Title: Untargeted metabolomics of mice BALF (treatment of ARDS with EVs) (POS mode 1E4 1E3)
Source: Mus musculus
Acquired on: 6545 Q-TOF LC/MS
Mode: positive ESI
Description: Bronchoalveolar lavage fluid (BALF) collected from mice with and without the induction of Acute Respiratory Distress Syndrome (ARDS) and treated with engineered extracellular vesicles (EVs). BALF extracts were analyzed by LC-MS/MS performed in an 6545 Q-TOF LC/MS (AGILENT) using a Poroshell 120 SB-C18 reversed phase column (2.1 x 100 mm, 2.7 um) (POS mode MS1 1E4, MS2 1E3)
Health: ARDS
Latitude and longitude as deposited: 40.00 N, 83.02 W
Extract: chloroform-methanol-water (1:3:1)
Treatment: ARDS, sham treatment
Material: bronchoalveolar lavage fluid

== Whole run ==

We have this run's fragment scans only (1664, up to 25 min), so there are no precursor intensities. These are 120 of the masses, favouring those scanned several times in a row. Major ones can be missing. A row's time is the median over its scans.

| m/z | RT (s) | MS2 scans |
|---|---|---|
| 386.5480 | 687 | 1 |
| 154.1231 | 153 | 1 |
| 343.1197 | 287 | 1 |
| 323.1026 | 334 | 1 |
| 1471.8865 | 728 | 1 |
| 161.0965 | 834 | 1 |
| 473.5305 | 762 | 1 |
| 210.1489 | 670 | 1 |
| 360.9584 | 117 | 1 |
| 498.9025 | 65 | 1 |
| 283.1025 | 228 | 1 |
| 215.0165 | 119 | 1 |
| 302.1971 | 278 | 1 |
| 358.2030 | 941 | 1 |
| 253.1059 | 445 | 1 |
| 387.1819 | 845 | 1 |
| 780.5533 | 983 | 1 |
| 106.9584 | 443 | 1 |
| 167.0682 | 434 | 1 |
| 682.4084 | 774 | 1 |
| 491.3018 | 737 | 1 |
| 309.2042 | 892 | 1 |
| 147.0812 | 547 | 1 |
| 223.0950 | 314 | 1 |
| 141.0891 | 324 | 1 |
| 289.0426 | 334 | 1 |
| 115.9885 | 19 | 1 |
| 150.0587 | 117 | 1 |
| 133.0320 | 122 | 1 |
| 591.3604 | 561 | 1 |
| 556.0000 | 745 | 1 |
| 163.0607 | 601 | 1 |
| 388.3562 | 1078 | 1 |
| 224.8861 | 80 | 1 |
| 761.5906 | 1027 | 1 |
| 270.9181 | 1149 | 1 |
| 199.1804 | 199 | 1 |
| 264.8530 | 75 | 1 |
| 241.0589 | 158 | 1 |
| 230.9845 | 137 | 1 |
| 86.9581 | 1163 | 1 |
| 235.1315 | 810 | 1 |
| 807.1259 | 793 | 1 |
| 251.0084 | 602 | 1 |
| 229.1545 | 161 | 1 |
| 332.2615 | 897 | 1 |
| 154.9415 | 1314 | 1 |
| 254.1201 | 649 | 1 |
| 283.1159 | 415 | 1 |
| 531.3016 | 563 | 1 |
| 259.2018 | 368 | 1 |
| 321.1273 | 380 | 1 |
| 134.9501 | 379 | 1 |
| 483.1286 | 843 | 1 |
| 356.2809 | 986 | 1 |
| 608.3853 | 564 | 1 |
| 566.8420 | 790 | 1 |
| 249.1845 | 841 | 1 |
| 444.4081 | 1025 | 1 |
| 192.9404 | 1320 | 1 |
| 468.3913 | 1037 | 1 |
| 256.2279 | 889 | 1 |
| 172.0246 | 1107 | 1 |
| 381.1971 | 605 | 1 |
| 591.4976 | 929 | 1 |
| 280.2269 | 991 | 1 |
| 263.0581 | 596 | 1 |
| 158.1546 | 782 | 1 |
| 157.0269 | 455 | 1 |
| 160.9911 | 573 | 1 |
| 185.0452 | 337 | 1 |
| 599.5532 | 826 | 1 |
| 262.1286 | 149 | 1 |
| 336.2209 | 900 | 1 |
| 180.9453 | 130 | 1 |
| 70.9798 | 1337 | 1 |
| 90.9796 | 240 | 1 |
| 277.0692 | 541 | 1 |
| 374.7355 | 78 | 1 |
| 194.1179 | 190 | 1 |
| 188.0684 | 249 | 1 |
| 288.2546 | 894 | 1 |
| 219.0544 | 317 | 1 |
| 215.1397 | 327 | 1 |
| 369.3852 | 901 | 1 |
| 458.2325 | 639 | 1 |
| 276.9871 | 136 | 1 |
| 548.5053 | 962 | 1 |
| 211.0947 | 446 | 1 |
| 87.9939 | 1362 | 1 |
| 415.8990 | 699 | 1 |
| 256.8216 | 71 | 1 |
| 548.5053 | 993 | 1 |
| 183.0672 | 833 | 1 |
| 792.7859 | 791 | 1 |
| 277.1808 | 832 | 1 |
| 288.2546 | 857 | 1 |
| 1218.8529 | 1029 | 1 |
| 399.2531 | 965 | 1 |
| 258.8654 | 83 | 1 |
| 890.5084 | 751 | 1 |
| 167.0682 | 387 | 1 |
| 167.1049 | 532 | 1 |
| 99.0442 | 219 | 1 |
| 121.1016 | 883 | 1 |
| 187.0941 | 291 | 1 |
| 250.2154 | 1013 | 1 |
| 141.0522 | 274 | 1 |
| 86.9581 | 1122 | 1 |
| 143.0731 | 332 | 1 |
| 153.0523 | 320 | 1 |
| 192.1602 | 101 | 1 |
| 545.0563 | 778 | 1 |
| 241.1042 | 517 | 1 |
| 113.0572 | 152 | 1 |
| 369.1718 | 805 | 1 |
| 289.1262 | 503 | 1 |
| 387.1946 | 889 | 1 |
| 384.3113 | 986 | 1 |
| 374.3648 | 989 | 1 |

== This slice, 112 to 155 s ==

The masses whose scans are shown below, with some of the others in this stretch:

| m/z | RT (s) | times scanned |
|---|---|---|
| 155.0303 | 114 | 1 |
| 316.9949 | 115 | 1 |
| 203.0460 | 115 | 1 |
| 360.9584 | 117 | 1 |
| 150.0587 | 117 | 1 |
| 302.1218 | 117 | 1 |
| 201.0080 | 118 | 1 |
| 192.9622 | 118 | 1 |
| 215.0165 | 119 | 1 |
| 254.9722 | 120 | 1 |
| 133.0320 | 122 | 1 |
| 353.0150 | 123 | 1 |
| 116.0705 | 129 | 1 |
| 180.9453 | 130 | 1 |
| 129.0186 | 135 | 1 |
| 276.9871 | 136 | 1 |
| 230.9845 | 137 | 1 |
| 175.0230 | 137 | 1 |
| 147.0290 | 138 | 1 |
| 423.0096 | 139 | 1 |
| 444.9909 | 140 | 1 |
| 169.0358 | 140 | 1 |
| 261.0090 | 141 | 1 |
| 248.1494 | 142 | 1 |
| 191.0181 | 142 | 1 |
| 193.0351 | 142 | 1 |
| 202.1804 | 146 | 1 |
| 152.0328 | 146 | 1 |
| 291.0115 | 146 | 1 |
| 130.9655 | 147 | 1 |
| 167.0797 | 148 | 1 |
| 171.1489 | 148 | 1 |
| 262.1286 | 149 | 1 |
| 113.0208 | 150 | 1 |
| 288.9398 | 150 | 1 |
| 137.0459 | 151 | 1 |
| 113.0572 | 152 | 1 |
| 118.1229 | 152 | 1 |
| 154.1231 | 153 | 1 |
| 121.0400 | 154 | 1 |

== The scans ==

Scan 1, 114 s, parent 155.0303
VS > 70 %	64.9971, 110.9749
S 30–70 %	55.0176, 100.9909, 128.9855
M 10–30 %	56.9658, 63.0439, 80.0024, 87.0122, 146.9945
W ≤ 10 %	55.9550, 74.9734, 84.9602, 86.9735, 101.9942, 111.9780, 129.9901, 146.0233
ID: No confident formula. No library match.

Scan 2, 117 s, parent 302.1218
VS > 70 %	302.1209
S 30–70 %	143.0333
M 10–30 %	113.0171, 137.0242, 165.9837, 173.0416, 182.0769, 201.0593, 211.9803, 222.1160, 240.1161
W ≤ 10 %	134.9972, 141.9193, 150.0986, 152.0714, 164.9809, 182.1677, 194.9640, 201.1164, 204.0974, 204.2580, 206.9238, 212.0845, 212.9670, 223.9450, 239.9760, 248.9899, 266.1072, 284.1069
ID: Ion C11H21NNaO7+, likely [M+Na]+ of C11H21NO7; structure open.

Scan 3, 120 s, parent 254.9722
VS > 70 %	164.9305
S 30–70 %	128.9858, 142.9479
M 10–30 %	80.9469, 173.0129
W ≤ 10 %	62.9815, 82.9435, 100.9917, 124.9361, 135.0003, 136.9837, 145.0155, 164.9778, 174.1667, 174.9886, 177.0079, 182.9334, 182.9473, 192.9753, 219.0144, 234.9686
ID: Reads as inorganic or metal-containing ion. This scan alone may not settle the call. Estimated probability 0.63.

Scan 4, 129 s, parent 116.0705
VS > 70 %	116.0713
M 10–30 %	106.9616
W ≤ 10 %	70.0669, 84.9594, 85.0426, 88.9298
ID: Composition C5H10NO2+; not identified further.

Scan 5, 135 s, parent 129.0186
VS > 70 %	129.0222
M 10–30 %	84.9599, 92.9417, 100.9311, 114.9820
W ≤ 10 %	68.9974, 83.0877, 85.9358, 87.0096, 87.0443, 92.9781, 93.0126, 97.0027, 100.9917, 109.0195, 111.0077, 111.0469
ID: Mass differences fit H2O to 111.0077, C2H4O2 to 68.9974. No confident formula. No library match.

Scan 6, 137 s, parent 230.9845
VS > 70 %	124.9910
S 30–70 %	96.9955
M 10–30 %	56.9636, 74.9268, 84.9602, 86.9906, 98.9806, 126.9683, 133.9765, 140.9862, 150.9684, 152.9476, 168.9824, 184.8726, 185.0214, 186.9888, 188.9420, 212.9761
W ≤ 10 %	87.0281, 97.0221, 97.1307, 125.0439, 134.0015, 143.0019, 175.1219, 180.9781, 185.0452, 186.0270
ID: Reads as inorganic or metal-containing ion. This scan alone may not settle the call. Estimated probability 0.72.

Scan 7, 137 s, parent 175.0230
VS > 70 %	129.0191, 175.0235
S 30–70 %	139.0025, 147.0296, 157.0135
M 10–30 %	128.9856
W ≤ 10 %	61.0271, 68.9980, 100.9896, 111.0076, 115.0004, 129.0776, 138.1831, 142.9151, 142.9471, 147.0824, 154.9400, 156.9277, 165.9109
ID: Composition C6H7O6+; not identified further. Estimated probability 1.00.
Assigned peaks: 68.9980 = C3HO2+; 129.0191 = C5H5O4+ loss of CH2O2; 147.0296 = C5H7O5+ loss of CO; 157.0135 = C6H5O5+ loss of H2O; 175.0235 = C6H7O6+ precursor

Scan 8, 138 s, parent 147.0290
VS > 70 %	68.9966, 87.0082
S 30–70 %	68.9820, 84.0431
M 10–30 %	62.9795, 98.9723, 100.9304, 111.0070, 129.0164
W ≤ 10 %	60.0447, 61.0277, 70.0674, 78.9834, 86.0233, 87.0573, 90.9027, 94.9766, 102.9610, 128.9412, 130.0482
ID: [M+H]+ of C5H6O5, probably Acetonedicarboxylic acid, O=C(O)CC(=O)CC(=O)O. This scan alone may not settle the call. Estimated probability 0.74.
Candidates for C5H6O5 [M+H]+, with the chance of each: Acetonedicarboxylic acid, O=C(O)CC(=O)CC(=O)O, p=0.74; none of these, p=0.26
Assigned peaks: 61.0277 = C2H5O2+ loss of C3H2O3; 68.9966 = C3HO2+ loss of C2H6O3; 87.0082 = C3H3O3+ loss of C2H4O2; 111.0070 = C5H3O3+ loss of 2 H2O

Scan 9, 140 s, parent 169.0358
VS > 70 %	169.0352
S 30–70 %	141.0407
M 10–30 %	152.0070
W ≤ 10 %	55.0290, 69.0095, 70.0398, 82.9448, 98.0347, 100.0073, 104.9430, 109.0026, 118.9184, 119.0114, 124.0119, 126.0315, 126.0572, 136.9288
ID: C5H4N4O3, seen as [M+H]+. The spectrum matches Uric acid, c1(=O)[nH]c(=O)c2[nH]c(=O)[nH]c2[nH]1 (MSI level 2). (Imidazopyrimidines).
Assigned peaks: 98.0347 = C3H4N3O+ loss of C2HNO2; 141.0407 = C4H5N4O2+ loss of CO; 169.0352 = C5H5N4O3+ precursor

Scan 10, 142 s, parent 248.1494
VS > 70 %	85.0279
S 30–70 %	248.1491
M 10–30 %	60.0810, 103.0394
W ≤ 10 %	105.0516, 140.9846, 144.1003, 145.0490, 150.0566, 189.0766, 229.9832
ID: [M+H]+ of CAR 4:0;O, C11H21NO5; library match, given at the level the spectrum supports.
Assigned peaks: 60.0810 = C3H10N+; 85.0279 = C4H5O2+; 103.0394 = C4H7O3+; 189.0766 = C8H13O5+ loss of C3H9N; 248.1491 = C11H22NO5+ precursor

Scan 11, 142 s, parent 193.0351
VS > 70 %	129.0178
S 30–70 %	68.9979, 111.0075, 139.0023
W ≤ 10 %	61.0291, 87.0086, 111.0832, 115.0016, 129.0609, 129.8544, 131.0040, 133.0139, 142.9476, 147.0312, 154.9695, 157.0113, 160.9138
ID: Neutral formula C6H8O7 ([M+H]+); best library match Citric acid, SMILES C(=O)(O)C(O)(CC(=O)O)CC(=O)O. Belongs to Organic acids and derivatives > Carboxylic acids and derivatives.
Assigned peaks: 68.9979 = C3HO2+; 87.0086 = C3H3O3+; 111.0075 = C5H3O3+; 115.0016 = C4H3O4+ loss of C2H6O3; 129.0178 = C5H5O4+ loss of CH2O2 + H2O

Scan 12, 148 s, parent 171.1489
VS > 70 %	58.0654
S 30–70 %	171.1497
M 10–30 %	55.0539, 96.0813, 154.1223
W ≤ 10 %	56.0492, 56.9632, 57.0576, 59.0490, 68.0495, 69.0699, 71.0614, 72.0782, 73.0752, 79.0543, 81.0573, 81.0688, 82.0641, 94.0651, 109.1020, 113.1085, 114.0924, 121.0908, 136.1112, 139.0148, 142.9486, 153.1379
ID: Ion C9H19N2O+, likely [M+H]+ of C9H18N2O; structure open. Estimated probability 0.97.
Candidates for C9H18N2O [M+H]+, with the chance of each: CC1(C)CC(=NO)CC(C)(C)N1, p=0.38; none of these, p=0.62
Assigned peaks: 55.0539 = C4H7+; 58.0654 = C3H8N+; 79.0543 = C6H7+; 96.0813 = C6H10N+ loss of C3H9NO; 153.1379 = C9H17N2+ loss of H2O; 154.1223 = C9H16NO+ loss of NH3; 171.1497 = C9H19N2O+ precursor

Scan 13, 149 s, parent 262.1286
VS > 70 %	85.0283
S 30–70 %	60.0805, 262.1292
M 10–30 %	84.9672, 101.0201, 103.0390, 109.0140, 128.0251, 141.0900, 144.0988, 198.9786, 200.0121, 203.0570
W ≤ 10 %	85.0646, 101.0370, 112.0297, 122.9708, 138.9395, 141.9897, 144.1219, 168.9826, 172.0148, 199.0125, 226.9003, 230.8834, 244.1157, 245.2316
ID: Fragments are those of a acylcarnitine. Mass fits CAR 4:1;O2, C11H19NO6, as [M+H]+. Only the carbons, unsaturation and extra oxygens of the chain are known.
Assigned peaks: 60.0805 = C3H10N+; 85.0283 = C4H5O2+; 103.0390 = C4H7O3+; 109.0140 = C2H5O5+; 141.0900 = C8H13O2+; 262.1292 = C11H20NO6+ precursor

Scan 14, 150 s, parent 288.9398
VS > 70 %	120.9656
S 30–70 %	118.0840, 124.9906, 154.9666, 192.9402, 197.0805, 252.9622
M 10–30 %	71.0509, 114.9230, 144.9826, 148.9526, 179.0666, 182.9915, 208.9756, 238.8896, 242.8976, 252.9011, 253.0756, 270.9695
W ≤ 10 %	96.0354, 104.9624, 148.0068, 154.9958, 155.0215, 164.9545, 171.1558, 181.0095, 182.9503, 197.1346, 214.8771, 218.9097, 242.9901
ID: Mass differences fit HCl to 252.9622, C2H6O to 242.8976. No confident formula. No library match.

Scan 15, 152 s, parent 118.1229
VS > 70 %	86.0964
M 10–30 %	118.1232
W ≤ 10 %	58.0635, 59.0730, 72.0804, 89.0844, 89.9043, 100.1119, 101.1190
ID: Composition C6H16NO+; not identified further. Estimated probability 1.00.
Candidates for C6H15NO [M+H]+, with the chance of each: N,N-diethylethanamine oxide, CC[N+]([O-])(CC)CC, p=0.11; none of these, p=0.89
Assigned peaks: 86.0964 = C5H12N+ loss of CH4O; 100.1119 = C6H14N+ loss of H2O; 118.1232 = C6H16NO+ precursor

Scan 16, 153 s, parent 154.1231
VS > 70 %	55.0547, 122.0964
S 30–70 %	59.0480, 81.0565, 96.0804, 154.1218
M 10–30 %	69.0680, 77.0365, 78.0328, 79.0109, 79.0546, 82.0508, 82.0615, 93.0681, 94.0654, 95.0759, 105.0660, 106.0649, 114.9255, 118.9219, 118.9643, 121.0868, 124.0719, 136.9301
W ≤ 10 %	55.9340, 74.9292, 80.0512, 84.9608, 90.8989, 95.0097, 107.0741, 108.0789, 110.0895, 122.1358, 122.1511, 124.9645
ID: Comes out with scan 12, and the two masses fit one molecule, C9H18N2O, as [M+H]+ there and [M+H-NH3]+ here. The ion is then C9H16NO+.
Candidates for C9H15NO [M+H]+, with the chance of each: Pseudopelletierine, CN1C2CCCC1CC(=O)C2, p=0.10; supinidine methyl ether, COCC1=CCN2CCCC12, p=0.08; N-methoxy-3,5-dimethylcyclohex-2-en-1-imine, CON=C1C=C(C)CC(C)C1, p=0.06; none of these, p=0.76
Assigned peaks: 55.0547 = C4H7+ loss of C5H9NO; 78.0328 = C5H4N+; 79.0546 = C6H7+ loss of C3H9NO; 94.0654 = C6H8N+ loss of C3H8O; 96.0804 = C6H10N+ loss of C3H6O; 106.0649 = C7H8N+; 122.0964 = C8H12N+ loss of CH4O; 154.1218 = C9H16NO+ precursor

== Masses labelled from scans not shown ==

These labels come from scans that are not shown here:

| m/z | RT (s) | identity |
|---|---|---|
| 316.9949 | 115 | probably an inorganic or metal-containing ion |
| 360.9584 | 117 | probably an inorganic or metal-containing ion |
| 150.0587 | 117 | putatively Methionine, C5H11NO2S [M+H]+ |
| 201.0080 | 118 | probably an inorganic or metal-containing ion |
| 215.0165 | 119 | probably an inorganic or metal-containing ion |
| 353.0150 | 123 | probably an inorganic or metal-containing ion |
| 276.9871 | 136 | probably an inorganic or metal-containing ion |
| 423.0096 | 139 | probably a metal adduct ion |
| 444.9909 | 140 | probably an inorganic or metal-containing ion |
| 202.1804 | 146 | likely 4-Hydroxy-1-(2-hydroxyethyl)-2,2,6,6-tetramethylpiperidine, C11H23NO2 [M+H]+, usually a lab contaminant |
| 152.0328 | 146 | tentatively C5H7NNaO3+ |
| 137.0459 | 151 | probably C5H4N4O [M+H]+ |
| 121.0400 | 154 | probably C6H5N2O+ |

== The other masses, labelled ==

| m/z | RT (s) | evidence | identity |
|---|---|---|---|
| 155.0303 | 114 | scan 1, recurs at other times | unknown (perhaps background, or a peak's tail) |
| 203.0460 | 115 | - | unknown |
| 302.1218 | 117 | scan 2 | probably C11H21NO7 [M+Na]+ |
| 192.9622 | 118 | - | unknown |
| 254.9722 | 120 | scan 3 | probably an inorganic or metal-containing ion |
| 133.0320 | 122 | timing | probably [M+H-NH3]+ of the molecule that gives 150.0587 (putatively Methionine) |
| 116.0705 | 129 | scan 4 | probably C5H10NO2+ |
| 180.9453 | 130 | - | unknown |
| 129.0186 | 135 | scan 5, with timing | probably [M+H-H2O]+ of the molecule that gives 147.0290 (likely Acetonedicarboxylic acid) |
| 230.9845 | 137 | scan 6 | probably an inorganic or metal-containing ion |
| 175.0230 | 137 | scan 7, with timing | probably [M+H-H2O]+ of the molecule that gives 193.0351 (putatively Citric acid) |
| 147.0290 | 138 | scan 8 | likely Acetonedicarboxylic acid, C5H6O5 [M+H]+ |
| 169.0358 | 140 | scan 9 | putatively Uric acid, C5H4N4O3 [M+H]+ |
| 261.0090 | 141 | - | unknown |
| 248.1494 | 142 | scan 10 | putatively CAR 4:0;O, C11H21NO5 [M+H]+ |
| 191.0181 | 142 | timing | probably [M+Na]+ of the molecule that gives 169.0358 (putatively Uric acid) |
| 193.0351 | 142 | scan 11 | putatively Citric acid, C6H8O7 [M+H]+ |
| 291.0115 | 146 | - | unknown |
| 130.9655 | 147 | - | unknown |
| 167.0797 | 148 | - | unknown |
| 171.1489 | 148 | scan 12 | probably C9H18N2O [M+H]+ |
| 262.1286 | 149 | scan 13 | CAR 4:1;O2, C11H19NO6 [M+H]+ |
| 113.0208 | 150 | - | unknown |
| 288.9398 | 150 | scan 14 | unknown |
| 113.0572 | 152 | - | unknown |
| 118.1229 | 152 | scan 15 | C6H16NO+ |
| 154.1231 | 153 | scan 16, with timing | probably [M+H-NH3]+ of the molecule that gives 171.1489 (C9H18N2O) |

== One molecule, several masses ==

- At 117 s, 2 masses probably come from one molecule, putatively Methionine (C5H11NO2S): 150.0587 [M+H]+ and 133.0320 [M+H-NH3]+.
- At 138 s, 2 masses probably come from one molecule, likely Acetonedicarboxylic acid (C5H6O5): 147.0290 [M+H]+ and 129.0186 [M+H-H2O]+.
- At 140 s, 2 masses probably come from one molecule, putatively Uric acid (C5H4N4O3): 169.0358 [M+H]+ and 191.0181 [M+Na]+.
- At 142 s, 2 masses probably come from one molecule, putatively Citric acid (C6H8O7): 193.0351 [M+H]+ and 175.0230 [M+H-H2O]+.
- At 148 s, 2 masses probably come from one molecule, C9H18N2O: 171.1489 [M+H]+ and 154.1231 [M+H-NH3]+.